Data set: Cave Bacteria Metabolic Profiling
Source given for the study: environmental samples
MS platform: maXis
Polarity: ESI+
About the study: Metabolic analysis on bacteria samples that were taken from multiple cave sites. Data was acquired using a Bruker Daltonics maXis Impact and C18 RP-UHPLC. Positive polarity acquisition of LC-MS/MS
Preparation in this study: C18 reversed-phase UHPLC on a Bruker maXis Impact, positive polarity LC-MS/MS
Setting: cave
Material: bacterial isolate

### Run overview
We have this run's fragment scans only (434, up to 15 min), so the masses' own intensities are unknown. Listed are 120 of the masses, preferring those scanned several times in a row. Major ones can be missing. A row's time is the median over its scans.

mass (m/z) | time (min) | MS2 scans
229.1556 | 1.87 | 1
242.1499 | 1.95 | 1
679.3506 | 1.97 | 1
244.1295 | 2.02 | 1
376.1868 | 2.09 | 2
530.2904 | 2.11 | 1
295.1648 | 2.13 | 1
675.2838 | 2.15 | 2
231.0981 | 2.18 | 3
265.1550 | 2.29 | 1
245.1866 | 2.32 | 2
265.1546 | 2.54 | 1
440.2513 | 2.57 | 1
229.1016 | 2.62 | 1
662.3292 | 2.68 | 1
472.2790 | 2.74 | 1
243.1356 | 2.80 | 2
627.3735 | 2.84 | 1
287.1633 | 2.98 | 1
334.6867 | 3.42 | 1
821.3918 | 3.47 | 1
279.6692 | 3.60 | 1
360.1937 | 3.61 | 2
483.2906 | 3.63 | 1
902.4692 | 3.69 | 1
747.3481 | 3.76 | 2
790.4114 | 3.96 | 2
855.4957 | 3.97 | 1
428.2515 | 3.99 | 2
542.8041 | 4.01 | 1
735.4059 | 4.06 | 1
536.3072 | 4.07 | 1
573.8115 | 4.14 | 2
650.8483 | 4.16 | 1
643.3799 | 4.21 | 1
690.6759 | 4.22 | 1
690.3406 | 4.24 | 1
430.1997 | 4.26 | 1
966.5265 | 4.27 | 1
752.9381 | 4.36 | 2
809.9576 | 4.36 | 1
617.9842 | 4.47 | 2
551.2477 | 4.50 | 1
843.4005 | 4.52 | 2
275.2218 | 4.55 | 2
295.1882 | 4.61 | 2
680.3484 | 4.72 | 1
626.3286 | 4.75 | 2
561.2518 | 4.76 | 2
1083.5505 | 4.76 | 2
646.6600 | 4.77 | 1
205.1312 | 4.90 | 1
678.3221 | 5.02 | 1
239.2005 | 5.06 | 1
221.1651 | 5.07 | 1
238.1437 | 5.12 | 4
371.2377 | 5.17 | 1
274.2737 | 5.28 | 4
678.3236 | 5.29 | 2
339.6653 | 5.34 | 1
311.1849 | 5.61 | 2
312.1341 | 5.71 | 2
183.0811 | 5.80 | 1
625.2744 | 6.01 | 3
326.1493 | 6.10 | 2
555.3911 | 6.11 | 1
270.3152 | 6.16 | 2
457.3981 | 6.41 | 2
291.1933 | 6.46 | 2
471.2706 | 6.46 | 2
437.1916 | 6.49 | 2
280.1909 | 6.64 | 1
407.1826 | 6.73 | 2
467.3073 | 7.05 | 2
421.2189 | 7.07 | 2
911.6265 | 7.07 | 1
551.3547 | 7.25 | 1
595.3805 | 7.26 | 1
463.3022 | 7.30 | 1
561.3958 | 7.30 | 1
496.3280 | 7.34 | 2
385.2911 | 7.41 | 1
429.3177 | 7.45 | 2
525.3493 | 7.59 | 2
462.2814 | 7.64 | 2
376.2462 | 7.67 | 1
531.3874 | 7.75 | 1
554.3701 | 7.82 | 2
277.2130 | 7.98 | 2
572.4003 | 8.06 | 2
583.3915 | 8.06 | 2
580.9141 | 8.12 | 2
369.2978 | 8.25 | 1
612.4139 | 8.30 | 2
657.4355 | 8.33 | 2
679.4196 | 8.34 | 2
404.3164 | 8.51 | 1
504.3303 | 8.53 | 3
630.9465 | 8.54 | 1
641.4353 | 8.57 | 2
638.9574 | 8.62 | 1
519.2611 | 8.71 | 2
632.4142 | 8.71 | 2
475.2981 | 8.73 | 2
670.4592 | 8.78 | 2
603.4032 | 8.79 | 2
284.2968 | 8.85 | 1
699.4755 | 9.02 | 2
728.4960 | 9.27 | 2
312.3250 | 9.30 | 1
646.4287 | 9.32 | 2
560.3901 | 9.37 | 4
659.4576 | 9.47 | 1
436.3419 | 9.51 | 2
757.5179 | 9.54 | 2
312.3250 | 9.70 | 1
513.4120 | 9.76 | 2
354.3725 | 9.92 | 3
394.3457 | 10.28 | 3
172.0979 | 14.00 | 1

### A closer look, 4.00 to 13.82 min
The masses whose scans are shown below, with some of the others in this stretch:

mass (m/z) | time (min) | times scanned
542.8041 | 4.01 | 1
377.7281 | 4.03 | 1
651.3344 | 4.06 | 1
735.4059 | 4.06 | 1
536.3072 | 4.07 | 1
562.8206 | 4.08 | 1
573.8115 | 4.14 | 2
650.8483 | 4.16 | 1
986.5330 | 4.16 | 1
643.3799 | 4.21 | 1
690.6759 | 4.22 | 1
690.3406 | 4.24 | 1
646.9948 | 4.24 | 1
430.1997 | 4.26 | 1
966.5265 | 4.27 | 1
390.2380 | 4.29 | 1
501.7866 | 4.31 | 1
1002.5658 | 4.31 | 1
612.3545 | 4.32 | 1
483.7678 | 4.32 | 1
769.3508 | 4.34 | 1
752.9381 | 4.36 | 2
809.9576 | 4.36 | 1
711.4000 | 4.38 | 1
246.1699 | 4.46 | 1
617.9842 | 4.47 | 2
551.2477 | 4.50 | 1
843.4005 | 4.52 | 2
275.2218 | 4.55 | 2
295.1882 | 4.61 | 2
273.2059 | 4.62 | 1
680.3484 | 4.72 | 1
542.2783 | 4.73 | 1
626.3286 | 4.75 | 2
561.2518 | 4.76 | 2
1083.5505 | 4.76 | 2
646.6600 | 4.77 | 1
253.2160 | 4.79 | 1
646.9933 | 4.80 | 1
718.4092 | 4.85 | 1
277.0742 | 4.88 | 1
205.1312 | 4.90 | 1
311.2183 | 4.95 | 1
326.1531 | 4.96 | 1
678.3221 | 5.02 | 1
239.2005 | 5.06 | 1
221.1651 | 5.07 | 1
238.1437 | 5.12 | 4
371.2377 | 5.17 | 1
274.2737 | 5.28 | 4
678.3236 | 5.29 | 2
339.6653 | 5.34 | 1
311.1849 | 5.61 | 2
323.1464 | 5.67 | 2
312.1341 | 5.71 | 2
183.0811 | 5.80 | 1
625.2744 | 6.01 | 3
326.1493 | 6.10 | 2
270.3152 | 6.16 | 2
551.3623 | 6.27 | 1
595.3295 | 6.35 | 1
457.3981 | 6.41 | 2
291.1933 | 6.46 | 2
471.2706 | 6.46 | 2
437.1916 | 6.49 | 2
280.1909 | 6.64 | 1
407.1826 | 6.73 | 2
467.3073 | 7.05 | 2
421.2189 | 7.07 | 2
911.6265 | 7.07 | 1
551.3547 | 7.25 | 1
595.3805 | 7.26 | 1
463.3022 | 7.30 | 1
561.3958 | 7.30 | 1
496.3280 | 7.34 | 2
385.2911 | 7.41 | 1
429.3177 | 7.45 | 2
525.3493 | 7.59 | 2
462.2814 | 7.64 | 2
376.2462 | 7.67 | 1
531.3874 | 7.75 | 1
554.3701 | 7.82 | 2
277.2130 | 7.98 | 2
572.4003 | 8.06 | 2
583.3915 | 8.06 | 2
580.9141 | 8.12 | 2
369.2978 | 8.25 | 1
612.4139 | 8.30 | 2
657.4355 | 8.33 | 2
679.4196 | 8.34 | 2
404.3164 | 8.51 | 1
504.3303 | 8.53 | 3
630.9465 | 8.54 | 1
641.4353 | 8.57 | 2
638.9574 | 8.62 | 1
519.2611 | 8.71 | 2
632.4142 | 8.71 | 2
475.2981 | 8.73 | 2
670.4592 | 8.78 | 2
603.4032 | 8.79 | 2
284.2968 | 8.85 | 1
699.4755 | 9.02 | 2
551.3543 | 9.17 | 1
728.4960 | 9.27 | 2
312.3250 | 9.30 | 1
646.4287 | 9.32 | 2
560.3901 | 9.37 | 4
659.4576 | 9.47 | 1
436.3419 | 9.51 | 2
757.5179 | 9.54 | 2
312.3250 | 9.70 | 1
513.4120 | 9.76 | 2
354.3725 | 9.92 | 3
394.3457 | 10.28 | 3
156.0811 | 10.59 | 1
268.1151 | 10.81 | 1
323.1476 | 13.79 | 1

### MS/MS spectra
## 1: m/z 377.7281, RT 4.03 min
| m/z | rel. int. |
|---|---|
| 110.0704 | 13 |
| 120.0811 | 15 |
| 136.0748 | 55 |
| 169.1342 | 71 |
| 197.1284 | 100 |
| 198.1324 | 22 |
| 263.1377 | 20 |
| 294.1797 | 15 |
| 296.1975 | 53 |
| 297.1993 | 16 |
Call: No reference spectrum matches. No formula scored well.

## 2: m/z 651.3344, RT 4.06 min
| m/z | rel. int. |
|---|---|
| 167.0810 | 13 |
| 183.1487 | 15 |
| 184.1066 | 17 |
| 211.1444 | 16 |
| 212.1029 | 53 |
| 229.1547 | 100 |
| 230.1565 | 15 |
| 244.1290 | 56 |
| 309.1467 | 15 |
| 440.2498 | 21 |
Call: Likely formula C30H46N6O10 ([M+H]+, ion C30H47N6O10+). This scan alone may not settle the call.
Annotated peaks:
  244.1290 = C10H18N3O4+
  229.1547 = C11H21N2O3+
  212.1029 = C9H14N3O3+
  211.1444 = C11H19N2O2+
  183.1487 = C10H19N2O+
  167.0810 = C8H11N2O2+

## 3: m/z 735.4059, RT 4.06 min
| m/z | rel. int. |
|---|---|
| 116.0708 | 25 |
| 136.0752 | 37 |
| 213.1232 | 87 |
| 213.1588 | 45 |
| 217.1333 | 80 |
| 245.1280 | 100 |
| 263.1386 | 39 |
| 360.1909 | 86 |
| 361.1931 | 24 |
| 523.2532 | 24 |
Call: Tentatively CC(C)CC(N)C(=O)NC(C(=O)NC(Cc1ccc(O)cc1)C(=O)N1CCCC1C(=O)NC(Cc1ccccc1)C(=O)N1CCCC1C(=O)O)C(C)C or a related isomer (C39H54N6O8, [M+H]+). Likely class: Polypeptides.
Structure candidates for C39H54N6O8 [M+H]+, most likely first:
  CC(C)CC(N)C(=O)NC(C(=O)NC(Cc1ccc(O)cc1)C(=O)N1CCCC1C(=O)NC(Cc1ccccc1)C(=O)N1CCCC1C(=O)O)C(C)C 38%
  CCC(C)C(NC(=O)C(N)C(C)C)C(=O)NC(Cc1ccc(O)cc1)C(=O)N1CCCC1C(=O)NC(Cc1ccccc1)C(=O)N1CCCC1C(=O)O (in silico) 3%
  not listed 59%
Annotated peaks:
  263.1386 = C14H19N2O3+
  245.1280 = C14H17N2O2+
  217.1333 = C13H17N2O+
  213.1588 = C11H21N2O2+
  213.1232 = C10H17N2O3+
  136.0752 = C8H10NO+
  116.0708 = C5H10NO2+

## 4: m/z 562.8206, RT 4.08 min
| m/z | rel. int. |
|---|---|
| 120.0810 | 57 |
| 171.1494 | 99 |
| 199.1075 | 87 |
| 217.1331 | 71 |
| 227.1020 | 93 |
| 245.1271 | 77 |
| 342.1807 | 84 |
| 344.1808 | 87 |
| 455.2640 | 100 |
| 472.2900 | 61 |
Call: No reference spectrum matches. No formula scored well.

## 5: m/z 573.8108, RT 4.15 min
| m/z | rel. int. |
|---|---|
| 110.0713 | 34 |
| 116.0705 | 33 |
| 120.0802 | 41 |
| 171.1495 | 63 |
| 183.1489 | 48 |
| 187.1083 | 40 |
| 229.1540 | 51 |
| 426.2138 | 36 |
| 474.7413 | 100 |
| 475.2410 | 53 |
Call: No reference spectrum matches. No formula scored well. By mass alone: 116.0705 C5H10NO2+.

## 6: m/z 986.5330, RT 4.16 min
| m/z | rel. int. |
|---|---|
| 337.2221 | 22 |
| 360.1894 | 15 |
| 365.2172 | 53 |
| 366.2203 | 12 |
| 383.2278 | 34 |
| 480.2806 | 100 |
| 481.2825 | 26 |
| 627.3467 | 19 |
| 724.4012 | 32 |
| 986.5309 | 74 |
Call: Tentatively CCC(C)C(NC(=O)C1CCCN1C(=O)CNC(=O)C1CCCN1C(=O)C(Cc1ccccc1)NC(=O)C1CCCN1C(=O)C(Cc1ccc(O)cc1)NC(=O)C(N)C(C)C)C(=O)N1CCCC1C(=O)O or a related isomer (C51H71N9O11, [M+H]+). Likely class: Carboxylic acids and derivatives.

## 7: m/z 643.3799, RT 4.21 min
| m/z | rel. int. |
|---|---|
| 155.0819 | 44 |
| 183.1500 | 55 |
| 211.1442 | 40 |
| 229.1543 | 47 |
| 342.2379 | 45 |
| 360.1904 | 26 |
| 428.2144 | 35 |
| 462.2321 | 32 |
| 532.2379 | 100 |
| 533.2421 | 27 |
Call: Likely formula C33H50N6O7 ([M+H]+, ion C33H51N6O7+). Likely class: Polypeptides.
Structure candidates for C33H50N6O7 [M+H]+, most likely first:
  CCC(C)C(NC(=O)C1CCCN1C(=O)C(Cc1ccccc1)NC(=O)C1CCCN1C(=O)CN)C(=O)NC(CC(C)C)C(=O)O 9%
  CCC(C)C(NC(=O)C(NC(=O)C1CCCN1C(=O)C(Cc1ccccc1)NC(=O)C1CCCN1C(=O)CN)C(C)CC)C(=O)O 8%
  not listed 83%
Annotated peaks:
  462.2321 = C22H32N5O6+
  229.1543 = C11H21N2O3+
  211.1442 = C11H19N2O2+
  183.1500 = C10H19N2O+
  155.0819 = C7H11N2O2+

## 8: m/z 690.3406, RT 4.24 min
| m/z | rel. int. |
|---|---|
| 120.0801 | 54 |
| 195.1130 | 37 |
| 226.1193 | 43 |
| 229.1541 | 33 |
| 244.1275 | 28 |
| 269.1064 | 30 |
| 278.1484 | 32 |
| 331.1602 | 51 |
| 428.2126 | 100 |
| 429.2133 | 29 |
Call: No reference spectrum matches. No formula scored well.

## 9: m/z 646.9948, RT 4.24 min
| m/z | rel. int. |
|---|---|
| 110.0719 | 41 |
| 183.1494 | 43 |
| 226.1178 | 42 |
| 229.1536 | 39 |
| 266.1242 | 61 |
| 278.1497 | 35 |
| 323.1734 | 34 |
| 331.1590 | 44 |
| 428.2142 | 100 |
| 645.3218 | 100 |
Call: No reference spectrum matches. No formula scored well.

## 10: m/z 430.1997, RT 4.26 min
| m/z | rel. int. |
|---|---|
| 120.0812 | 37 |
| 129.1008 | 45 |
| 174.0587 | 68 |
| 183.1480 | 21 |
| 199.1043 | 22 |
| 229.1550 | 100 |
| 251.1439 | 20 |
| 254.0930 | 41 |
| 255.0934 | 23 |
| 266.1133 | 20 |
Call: Tentative composition C19H32N3O6S+. Likely class: Carboxylic acids and derivatives. This scan alone may not settle the call.
Annotated peaks:
  266.1133 = C12H16N3O4+
  229.1550 = C11H21N2O3+
  183.1480 = C10H19N2O+
  174.0587 = C7H12NO2S+
  129.1008 = C6H13N2O+
  120.0812 = C8H10N+

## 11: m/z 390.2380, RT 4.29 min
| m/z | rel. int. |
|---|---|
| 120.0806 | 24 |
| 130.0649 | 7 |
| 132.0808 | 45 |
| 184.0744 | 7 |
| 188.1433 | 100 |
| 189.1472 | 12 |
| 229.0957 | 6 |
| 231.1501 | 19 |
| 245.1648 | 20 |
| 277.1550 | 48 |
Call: Tentative composition C21H32N3O4+.
Annotated peaks:
  277.1550 = C15H21N2O3+
  245.1648 = C15H21N2O+
  231.1501 = C14H19N2O+
  229.0957 = C13H13N2O2+
  188.1433 = C13H18N+
  132.0808 = C9H10N+
  130.0649 = C9H8N+
  120.0806 = C8H10N+

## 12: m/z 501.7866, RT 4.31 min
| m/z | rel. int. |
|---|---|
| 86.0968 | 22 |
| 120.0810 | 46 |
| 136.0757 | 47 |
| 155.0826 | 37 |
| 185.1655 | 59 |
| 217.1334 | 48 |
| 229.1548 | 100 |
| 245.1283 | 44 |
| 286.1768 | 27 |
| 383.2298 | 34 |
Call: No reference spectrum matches. No formula scored well. By mass alone: 86.0968 C5H12N+. Possible markers: 86.0968 (leucine or isoleucine immonium).

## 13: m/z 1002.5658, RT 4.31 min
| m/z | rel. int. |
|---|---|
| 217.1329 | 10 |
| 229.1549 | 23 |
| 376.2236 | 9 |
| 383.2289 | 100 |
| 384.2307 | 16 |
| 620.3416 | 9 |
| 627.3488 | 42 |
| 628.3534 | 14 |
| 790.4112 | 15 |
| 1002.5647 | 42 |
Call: Likely formula C52H75N9O11 ([M+H]+, ion C52H76N9O11+).
Annotated peaks:
  1002.5647 = C52H76N9O11+ (precursor)
  229.1549 = C11H21N2O3+
  217.1329 = C13H17N2O+

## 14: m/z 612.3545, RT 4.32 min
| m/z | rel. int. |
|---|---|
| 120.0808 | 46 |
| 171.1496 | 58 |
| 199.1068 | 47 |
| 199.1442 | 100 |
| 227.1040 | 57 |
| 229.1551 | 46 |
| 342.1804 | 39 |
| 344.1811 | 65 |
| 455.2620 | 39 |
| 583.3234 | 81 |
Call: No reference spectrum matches. No formula scored well.

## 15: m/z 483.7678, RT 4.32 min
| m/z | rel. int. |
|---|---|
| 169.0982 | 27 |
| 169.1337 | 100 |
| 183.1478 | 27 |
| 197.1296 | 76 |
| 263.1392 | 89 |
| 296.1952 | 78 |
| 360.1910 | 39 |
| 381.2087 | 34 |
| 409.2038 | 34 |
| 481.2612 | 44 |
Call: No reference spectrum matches. No formula scored well.

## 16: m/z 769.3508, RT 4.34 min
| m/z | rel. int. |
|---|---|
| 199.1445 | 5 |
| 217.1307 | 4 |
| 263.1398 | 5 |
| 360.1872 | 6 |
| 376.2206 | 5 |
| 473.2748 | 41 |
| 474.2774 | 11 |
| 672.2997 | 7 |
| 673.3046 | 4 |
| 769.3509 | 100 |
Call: Likely formula C39H50N6O9 ([M+Na]+, ion C39H50N6NaO9+). Another ion of the same compound would help confirm this.

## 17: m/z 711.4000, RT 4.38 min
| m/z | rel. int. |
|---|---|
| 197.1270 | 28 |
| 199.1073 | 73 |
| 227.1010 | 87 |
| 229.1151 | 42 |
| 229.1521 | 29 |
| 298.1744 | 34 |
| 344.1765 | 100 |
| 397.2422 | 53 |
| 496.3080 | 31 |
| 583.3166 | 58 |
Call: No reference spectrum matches. No formula scored well.

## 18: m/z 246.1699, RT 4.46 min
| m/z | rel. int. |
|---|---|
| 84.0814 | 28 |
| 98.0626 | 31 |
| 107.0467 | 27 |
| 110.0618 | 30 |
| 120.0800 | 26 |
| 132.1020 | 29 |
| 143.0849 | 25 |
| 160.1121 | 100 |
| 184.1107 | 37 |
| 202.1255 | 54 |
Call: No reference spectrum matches. No formula scored well. By mass alone: 84.0814 C5H10N+. Possible markers: 84.0814 (lysine or pipecolate immonium).

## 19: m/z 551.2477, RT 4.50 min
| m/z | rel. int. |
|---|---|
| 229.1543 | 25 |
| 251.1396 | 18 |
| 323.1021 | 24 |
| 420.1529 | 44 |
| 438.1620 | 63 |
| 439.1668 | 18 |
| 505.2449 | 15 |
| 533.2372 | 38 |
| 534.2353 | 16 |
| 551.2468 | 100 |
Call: Likely formula C27H36N4O7 ([M+Na]+, ion C27H36N4NaO7+). This scan alone may not settle the call.
Annotated peaks:
  551.2468 = C27H36N4NaO7+ (precursor)
  533.2372 = C27H34N4NaO6+ (H2O lost)
  505.2449 = C26H34N4NaO5+ (CH2O2 lost)

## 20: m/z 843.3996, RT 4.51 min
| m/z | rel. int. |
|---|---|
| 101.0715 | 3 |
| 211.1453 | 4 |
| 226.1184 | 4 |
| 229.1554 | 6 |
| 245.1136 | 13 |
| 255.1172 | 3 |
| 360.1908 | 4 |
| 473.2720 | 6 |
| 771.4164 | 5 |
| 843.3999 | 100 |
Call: Likely formula C41H56N8O10 ([M+Na]+, ion C41H56N8NaO10+). Another ion of the same compound would help confirm this.
Annotated peaks:
  843.3999 = C41H56N8NaO10+ (precursor)
  101.0715 = C4H9N2O+

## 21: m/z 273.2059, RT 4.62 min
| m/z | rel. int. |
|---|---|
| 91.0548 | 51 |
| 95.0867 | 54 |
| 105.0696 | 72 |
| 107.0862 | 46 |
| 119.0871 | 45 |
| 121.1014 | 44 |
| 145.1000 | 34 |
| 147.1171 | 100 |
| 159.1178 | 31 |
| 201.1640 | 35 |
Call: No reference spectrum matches. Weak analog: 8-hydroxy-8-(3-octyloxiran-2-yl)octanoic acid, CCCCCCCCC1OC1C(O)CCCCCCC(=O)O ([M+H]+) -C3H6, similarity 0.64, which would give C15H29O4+. Candidate ion formulas, none certain: C15H29O4+ 0.62. Top candidate: [M+H]+ of C15H28O4. If C15H29O4+: peaks explained: 201.1640 C15H21+, 159.1178 C12H15+, 147.1171 C11H15+, 145.1000 C11H13+, 121.1014 C9H13+, 119.0871 C9H11+, 107.0862 C8H11+, 105.0696 C8H9+, 95.0867 C7H11+, 91.0548 C7H7+.

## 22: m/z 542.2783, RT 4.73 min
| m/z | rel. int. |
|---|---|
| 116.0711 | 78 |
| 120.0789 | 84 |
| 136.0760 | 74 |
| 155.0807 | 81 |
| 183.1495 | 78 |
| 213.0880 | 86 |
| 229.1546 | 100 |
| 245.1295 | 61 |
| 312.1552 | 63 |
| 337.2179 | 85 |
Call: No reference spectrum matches. No formula scored well. By mass alone: 116.0711 C5H10NO2+.

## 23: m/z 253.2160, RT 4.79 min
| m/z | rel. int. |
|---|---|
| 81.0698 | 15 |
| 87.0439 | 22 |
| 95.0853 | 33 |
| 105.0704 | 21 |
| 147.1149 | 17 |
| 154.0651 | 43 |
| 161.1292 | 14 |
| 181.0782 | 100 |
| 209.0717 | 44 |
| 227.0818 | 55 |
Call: Tentative composition C16H29O2+. This scan alone may not settle the call. Some main peaks are unassigned, so the spectrum may be mixed.

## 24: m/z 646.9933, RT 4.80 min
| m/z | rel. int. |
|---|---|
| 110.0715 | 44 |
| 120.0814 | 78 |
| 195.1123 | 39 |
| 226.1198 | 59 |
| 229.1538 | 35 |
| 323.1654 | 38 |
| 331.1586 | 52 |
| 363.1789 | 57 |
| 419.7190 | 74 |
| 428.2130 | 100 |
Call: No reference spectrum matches. No formula scored well. By mass alone: 120.0814 C8H10N+. Possible markers: 120.0814 (phenylalanine immonium).

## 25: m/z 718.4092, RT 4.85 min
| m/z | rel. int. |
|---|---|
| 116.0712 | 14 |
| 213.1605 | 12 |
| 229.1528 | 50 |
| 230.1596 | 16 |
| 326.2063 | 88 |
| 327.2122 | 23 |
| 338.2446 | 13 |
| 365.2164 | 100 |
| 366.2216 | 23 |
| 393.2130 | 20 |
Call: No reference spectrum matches. No formula scored well. By mass alone: 116.0712 C5H10NO2+.

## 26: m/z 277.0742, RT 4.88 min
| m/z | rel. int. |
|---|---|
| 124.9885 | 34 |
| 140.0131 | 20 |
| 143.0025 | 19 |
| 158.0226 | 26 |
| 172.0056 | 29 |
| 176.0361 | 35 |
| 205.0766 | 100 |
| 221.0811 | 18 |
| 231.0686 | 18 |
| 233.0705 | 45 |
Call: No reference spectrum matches. No formula scored well. Precursor loses CH2O2 to 231.0686.

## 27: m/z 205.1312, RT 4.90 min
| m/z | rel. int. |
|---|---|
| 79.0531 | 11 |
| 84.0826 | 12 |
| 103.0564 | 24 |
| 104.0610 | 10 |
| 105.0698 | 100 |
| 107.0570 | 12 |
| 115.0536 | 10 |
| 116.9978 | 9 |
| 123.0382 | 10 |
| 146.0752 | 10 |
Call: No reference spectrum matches. Candidate ion formulas, none certain: C12H17N2O+ 0.12. By mass alone: 84.0826 C5H10N+.

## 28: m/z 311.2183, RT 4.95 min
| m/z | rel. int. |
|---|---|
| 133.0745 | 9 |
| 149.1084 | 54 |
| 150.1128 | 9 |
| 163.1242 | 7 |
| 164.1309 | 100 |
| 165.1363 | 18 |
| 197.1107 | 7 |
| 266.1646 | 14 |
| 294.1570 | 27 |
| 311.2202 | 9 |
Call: The ion is C16H32NaO4+. Another ion of the same compound would help confirm this. Some main peaks are unassigned, so the spectrum may be mixed.

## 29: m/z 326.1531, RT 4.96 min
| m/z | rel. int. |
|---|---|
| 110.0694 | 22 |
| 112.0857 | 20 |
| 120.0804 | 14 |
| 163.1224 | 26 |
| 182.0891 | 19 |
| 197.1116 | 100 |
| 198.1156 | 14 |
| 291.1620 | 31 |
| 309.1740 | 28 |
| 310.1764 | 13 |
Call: Tentative composition C18H20N3O3+. This scan alone may not settle the call. Some main peaks are unassigned, so the spectrum may be mixed.

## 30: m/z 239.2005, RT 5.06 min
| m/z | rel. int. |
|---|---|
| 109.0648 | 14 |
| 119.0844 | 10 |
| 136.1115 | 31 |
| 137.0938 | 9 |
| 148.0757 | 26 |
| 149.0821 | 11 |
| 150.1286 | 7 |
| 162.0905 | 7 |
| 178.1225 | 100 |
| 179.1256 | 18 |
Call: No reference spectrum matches. No formula scored well.

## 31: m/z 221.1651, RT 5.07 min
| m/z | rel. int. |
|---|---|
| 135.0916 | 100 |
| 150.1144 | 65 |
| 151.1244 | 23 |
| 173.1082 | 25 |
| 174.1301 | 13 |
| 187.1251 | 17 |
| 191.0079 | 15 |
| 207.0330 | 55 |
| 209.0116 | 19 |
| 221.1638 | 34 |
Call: Likely formula C13H20N2O ([M+H]+, ion C13H21N2O+). Likely class: Diazines. This scan alone may not settle the call.
Annotated peaks:
  221.1638 = C13H21N2O+ (precursor)
  187.1251 = C12H15N2+
  173.1082 = C11H13N2+
  151.1244 = C9H15N2+ (C4H6O lost)
  135.0916 = C8H11N2+ (C5H10O lost)

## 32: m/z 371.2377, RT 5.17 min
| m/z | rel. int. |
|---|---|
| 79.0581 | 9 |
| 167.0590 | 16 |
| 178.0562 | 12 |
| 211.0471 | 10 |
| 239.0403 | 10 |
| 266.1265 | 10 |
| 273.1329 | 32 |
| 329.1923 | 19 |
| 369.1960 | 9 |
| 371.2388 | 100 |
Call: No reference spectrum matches. No formula scored well. Precursor loses C3H6 to 329.1923.

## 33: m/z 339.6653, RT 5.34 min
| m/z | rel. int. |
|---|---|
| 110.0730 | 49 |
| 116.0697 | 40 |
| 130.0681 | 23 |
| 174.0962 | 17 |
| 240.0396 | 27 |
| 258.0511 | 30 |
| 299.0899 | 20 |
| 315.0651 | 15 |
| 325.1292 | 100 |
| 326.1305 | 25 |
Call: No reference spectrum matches. No formula scored well. By mass alone: 116.0697 C5H10NO2+.

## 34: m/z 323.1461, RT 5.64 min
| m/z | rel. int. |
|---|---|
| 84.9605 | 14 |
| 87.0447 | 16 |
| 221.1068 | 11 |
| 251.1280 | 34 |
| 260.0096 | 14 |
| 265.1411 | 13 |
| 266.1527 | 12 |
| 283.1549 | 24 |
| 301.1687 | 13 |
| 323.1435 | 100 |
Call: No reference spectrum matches. No formula scored well. By mass alone: 87.0447 C4H7O2+.

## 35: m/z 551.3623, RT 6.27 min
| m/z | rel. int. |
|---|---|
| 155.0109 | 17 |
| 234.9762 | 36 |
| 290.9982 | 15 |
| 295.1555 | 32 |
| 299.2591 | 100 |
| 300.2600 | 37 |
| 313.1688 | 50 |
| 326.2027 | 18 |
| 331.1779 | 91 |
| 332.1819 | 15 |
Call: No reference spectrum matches. No formula scored well.

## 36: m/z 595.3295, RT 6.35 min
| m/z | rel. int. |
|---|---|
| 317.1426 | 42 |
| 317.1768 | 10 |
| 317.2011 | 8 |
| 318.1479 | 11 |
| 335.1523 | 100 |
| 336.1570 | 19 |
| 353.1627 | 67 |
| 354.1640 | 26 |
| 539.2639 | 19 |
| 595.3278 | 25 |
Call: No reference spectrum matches. No formula scored well. Precursor loses C4H8 to 539.2639.

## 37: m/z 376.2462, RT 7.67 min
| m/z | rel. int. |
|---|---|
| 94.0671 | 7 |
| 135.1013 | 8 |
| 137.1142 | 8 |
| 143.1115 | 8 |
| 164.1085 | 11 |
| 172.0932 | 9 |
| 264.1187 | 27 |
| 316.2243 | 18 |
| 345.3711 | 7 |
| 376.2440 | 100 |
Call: Tentative composition C22H34NO4+. This scan alone may not settle the call.

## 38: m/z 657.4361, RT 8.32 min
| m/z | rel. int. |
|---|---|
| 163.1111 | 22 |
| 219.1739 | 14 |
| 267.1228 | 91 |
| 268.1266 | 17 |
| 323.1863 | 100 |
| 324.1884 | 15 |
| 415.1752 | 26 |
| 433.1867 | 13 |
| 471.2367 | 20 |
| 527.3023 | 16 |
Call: Tentatively CC(C)(C)c1cc(CCC(=O)OCC(CO)(CO)COC(=O)CCc2cc(C(C)(C)C)c(O)c(C(C)(C)C)c2)cc(C(C)(C)C)c1O (C39H60O8, [M+H]+). Likely class: Benzene and substituted derivatives.
Structure candidates for C39H60O8 [M+H]+, most likely first:
  CC(C)(C)c1cc(CCC(=O)OCC(CO)(CO)COC(=O)CCc2cc(C(C)(C)C)c(O)c(C(C)(C)C)c2)cc(C(C)(C)C)c1O 64%
  CC(C)(C)c1cc(CCC(=O)OCC(C)(COC(=O)CCc2cc(C(C)(C)C)c(O)c(C(C)(C)C)c2)C(O)O)cc(C(C)(C)C)c1O 7%
  not listed 29%
Annotated peaks:
  527.3023 = C31H43O7+
  471.2367 = C27H35O7+
  433.1867 = C23H29O8+
  415.1752 = C23H27O7+
  323.1863 = C18H27O5+
  267.1228 = C14H19O5+
  219.1739 = C15H23O+
  163.1111 = C11H15O+

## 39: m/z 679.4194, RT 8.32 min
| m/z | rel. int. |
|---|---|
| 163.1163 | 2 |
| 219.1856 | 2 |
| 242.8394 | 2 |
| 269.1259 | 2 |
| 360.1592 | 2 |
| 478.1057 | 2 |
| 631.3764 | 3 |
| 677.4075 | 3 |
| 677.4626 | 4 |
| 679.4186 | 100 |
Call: Elutes with scan 38, and together they fit one molecule, C39H60O8, as [M+H]+ there and [M+Na]+ here. That would make the ion C39H60NaO8+.

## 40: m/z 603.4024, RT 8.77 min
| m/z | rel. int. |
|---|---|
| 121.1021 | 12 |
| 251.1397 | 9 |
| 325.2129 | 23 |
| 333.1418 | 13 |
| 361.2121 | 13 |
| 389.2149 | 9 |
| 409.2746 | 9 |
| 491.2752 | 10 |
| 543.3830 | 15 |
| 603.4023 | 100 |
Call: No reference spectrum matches. No formula scored well. Precursor loses C2H4O2 to 543.3830. By mass alone: 121.1021 C9H13+.

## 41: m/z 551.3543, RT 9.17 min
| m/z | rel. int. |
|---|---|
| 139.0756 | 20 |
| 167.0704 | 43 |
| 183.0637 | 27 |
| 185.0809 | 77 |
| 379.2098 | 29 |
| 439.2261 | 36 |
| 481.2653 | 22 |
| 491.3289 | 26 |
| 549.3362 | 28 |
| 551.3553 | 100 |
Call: Likely formula C29H52O8 ([M+Na]+, ion C29H52NaO8+).
Annotated peaks:
  551.3553 = C29H52NaO8+ (precursor)
  491.3289 = C27H48NaO6+ (C2H4O2 lost)
  439.2261 = C21H36NaO8+
  379.2098 = C19H32NaO6+
  185.0809 = C9H13O4+
  167.0704 = C9H11O3+
  139.0756 = C8H11O2+

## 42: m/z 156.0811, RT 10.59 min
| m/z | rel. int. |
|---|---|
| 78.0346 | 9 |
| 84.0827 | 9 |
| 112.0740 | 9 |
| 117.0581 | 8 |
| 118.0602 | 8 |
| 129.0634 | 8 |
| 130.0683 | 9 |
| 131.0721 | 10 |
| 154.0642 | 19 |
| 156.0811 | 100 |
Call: Likely formula C11H9N ([M+H]+, ion C11H10N+).

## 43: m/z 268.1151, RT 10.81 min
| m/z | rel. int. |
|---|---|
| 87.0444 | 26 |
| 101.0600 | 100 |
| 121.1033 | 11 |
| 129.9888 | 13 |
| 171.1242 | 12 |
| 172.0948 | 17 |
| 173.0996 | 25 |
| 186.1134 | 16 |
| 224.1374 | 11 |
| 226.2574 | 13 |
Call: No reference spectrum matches. Candidate ion formulas, none certain: C13H18NO5+ 0.12. By mass alone: 87.0444 C4H7O2+.

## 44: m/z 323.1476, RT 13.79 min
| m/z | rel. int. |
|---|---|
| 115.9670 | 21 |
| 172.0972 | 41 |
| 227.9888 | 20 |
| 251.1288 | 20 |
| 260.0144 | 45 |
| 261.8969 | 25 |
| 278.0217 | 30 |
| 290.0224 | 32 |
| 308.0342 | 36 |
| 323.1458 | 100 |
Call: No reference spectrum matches. No formula scored well.

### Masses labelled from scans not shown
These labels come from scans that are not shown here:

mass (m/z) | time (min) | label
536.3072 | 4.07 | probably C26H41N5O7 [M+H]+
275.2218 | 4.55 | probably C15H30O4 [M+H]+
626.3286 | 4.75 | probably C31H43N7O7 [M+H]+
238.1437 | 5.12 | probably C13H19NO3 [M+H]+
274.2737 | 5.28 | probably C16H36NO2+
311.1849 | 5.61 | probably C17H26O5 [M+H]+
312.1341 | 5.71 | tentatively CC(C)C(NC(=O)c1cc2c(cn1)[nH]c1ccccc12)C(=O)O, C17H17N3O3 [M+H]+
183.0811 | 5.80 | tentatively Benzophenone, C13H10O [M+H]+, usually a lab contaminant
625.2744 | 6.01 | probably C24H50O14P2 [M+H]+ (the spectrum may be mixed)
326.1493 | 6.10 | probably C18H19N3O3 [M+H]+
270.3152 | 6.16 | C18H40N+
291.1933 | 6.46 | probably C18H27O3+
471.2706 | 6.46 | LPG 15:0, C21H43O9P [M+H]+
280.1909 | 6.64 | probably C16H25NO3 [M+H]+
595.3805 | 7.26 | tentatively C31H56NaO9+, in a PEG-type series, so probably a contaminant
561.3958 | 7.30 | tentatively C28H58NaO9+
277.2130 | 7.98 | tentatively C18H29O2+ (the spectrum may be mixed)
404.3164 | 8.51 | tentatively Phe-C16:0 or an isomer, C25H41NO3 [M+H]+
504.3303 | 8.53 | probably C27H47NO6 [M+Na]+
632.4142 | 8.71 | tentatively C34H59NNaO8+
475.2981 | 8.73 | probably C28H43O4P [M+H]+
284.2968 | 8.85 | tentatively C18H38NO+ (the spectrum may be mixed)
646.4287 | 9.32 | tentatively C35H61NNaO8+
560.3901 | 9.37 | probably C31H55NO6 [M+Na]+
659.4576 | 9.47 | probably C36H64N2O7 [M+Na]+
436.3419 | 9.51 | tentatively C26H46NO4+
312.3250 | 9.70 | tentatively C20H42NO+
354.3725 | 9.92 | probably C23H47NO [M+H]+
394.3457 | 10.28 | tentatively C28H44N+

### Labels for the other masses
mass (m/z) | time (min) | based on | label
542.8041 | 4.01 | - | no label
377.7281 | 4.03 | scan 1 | no label
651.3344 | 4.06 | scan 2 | probably C30H46N6O10 [M+H]+
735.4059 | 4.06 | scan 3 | tentatively CC(C)CC(N)C(=O)NC(C(=O)NC(Cc1ccc(O)cc1)C(=O)N1CCCC1C(=O)NC(Cc1ccccc1)C(=O)N1CCCC1C(=O)O)C(C)C or an isomer, C39H54N6O8 [M+H]+
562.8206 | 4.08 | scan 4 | no label
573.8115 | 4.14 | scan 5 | no label
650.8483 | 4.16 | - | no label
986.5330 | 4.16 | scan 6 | tentatively CCC(C)C(NC(=O)C1CCCN1C(=O)CNC(=O)C1CCCN1C(=O)C(Cc1ccccc1)NC(=O)C1CCCN1C(=O)C(Cc1ccc(O)cc1)NC(=O)C(N)C(C)C)C(=O)N1CCCC1C(=O)O or an isomer, C51H71N9O11 [M+H]+
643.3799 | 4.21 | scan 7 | probably C33H50N6O7 [M+H]+
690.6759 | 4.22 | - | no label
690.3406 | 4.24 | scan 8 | no label
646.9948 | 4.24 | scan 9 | no label
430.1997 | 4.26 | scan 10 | tentatively C19H32N3O6S+
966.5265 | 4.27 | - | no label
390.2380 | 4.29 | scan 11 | tentatively C21H32N3O4+
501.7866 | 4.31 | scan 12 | no label
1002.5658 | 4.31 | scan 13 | probably C52H75N9O11 [M+H]+
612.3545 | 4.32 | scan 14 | no label
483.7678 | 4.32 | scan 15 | no label
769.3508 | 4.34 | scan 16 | probably C39H50N6O9 [M+Na]+
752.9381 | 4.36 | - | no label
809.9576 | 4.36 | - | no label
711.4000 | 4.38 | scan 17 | no label
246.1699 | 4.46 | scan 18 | no label
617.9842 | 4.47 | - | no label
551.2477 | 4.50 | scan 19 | probably C27H36N4O7 [M+Na]+
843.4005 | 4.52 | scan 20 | probably C41H56N8O10 [M+Na]+
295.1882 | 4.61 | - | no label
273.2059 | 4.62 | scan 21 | no label
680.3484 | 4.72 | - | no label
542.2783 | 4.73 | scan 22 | no label
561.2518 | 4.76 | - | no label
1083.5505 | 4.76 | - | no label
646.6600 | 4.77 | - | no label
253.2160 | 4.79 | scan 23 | tentatively C16H29O2+ (the spectrum may be mixed)
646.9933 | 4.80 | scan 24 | no label
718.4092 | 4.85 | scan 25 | no label
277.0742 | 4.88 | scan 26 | no label
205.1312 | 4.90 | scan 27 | no label
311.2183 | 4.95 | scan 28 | probably C16H32NaO4+ (the spectrum may be mixed)
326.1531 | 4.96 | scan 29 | tentatively C18H20N3O3+ (the spectrum may be mixed)
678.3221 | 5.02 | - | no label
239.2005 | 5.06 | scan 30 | no label
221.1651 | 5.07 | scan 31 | probably C13H20N2O [M+H]+
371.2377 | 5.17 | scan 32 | no label
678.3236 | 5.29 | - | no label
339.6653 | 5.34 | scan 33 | no label
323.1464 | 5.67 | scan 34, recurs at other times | no label (perhaps background, or a peak's tail)
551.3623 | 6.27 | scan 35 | no label
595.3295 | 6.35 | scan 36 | no label
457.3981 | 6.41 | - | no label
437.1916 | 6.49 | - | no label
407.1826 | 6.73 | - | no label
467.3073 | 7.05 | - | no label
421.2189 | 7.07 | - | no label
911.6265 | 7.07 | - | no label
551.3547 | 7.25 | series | probably an ethoxylated polymer, in a series with steps of C2H4O
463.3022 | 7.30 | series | probably an ethoxylated polymer, in a series with steps of C2H4O
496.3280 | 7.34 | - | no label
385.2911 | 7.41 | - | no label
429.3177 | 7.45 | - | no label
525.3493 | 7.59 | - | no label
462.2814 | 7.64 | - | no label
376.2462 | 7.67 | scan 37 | tentatively C22H34NO4+
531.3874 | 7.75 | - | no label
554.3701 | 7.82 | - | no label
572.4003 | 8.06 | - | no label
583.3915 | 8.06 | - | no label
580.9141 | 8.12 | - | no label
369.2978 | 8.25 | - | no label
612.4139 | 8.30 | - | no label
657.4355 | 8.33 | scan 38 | tentatively CC(C)(C)c1cc(CCC(=O)OCC(CO)(CO)COC(=O)CCc2cc(C(C)(C)C)c(O)c(C(C)(C)C)c2)cc(C(C)(C)C)c1O, C39H60O8 [M+H]+, usually a lab contaminant
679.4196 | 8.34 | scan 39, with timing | probably [M+Na]+ of the molecule that gives 657.4355 (C39H60O8), usually a lab contaminant
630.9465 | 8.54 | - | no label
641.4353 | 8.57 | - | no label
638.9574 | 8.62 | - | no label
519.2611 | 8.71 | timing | probably [M+2Na-H]+ of the molecule that gives 475.2981 (C28H43O4P)
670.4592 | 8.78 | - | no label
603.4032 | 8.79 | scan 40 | no label
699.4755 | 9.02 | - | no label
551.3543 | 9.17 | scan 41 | probably C29H52O8 [M+Na]+
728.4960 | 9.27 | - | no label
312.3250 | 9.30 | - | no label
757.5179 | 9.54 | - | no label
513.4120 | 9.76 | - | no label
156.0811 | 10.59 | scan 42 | probably C11H9N [M+H]+
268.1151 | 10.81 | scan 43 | no label
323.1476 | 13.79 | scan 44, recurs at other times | no label (perhaps background, or a peak's tail)

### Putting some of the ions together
- At 8.33 min, 2 masses probably come from one molecule, tentatively CC(C)(C)c1cc(CCC(=O)OCC(CO)(CO)COC(=O)CCc2cc(C(C)(C)C)c(O)c(C(C)(C)C)c2)cc(C(C)(C)C)c1O (C39H60O8), usually a lab contaminant: 657.4355 [M+H]+ and 679.4196 [M+Na]+.
- At 8.73 min, 2 masses probably come from one molecule, C28H43O4P: 475.2981 [M+H]+ and 519.2611 [M+2Na-H]+.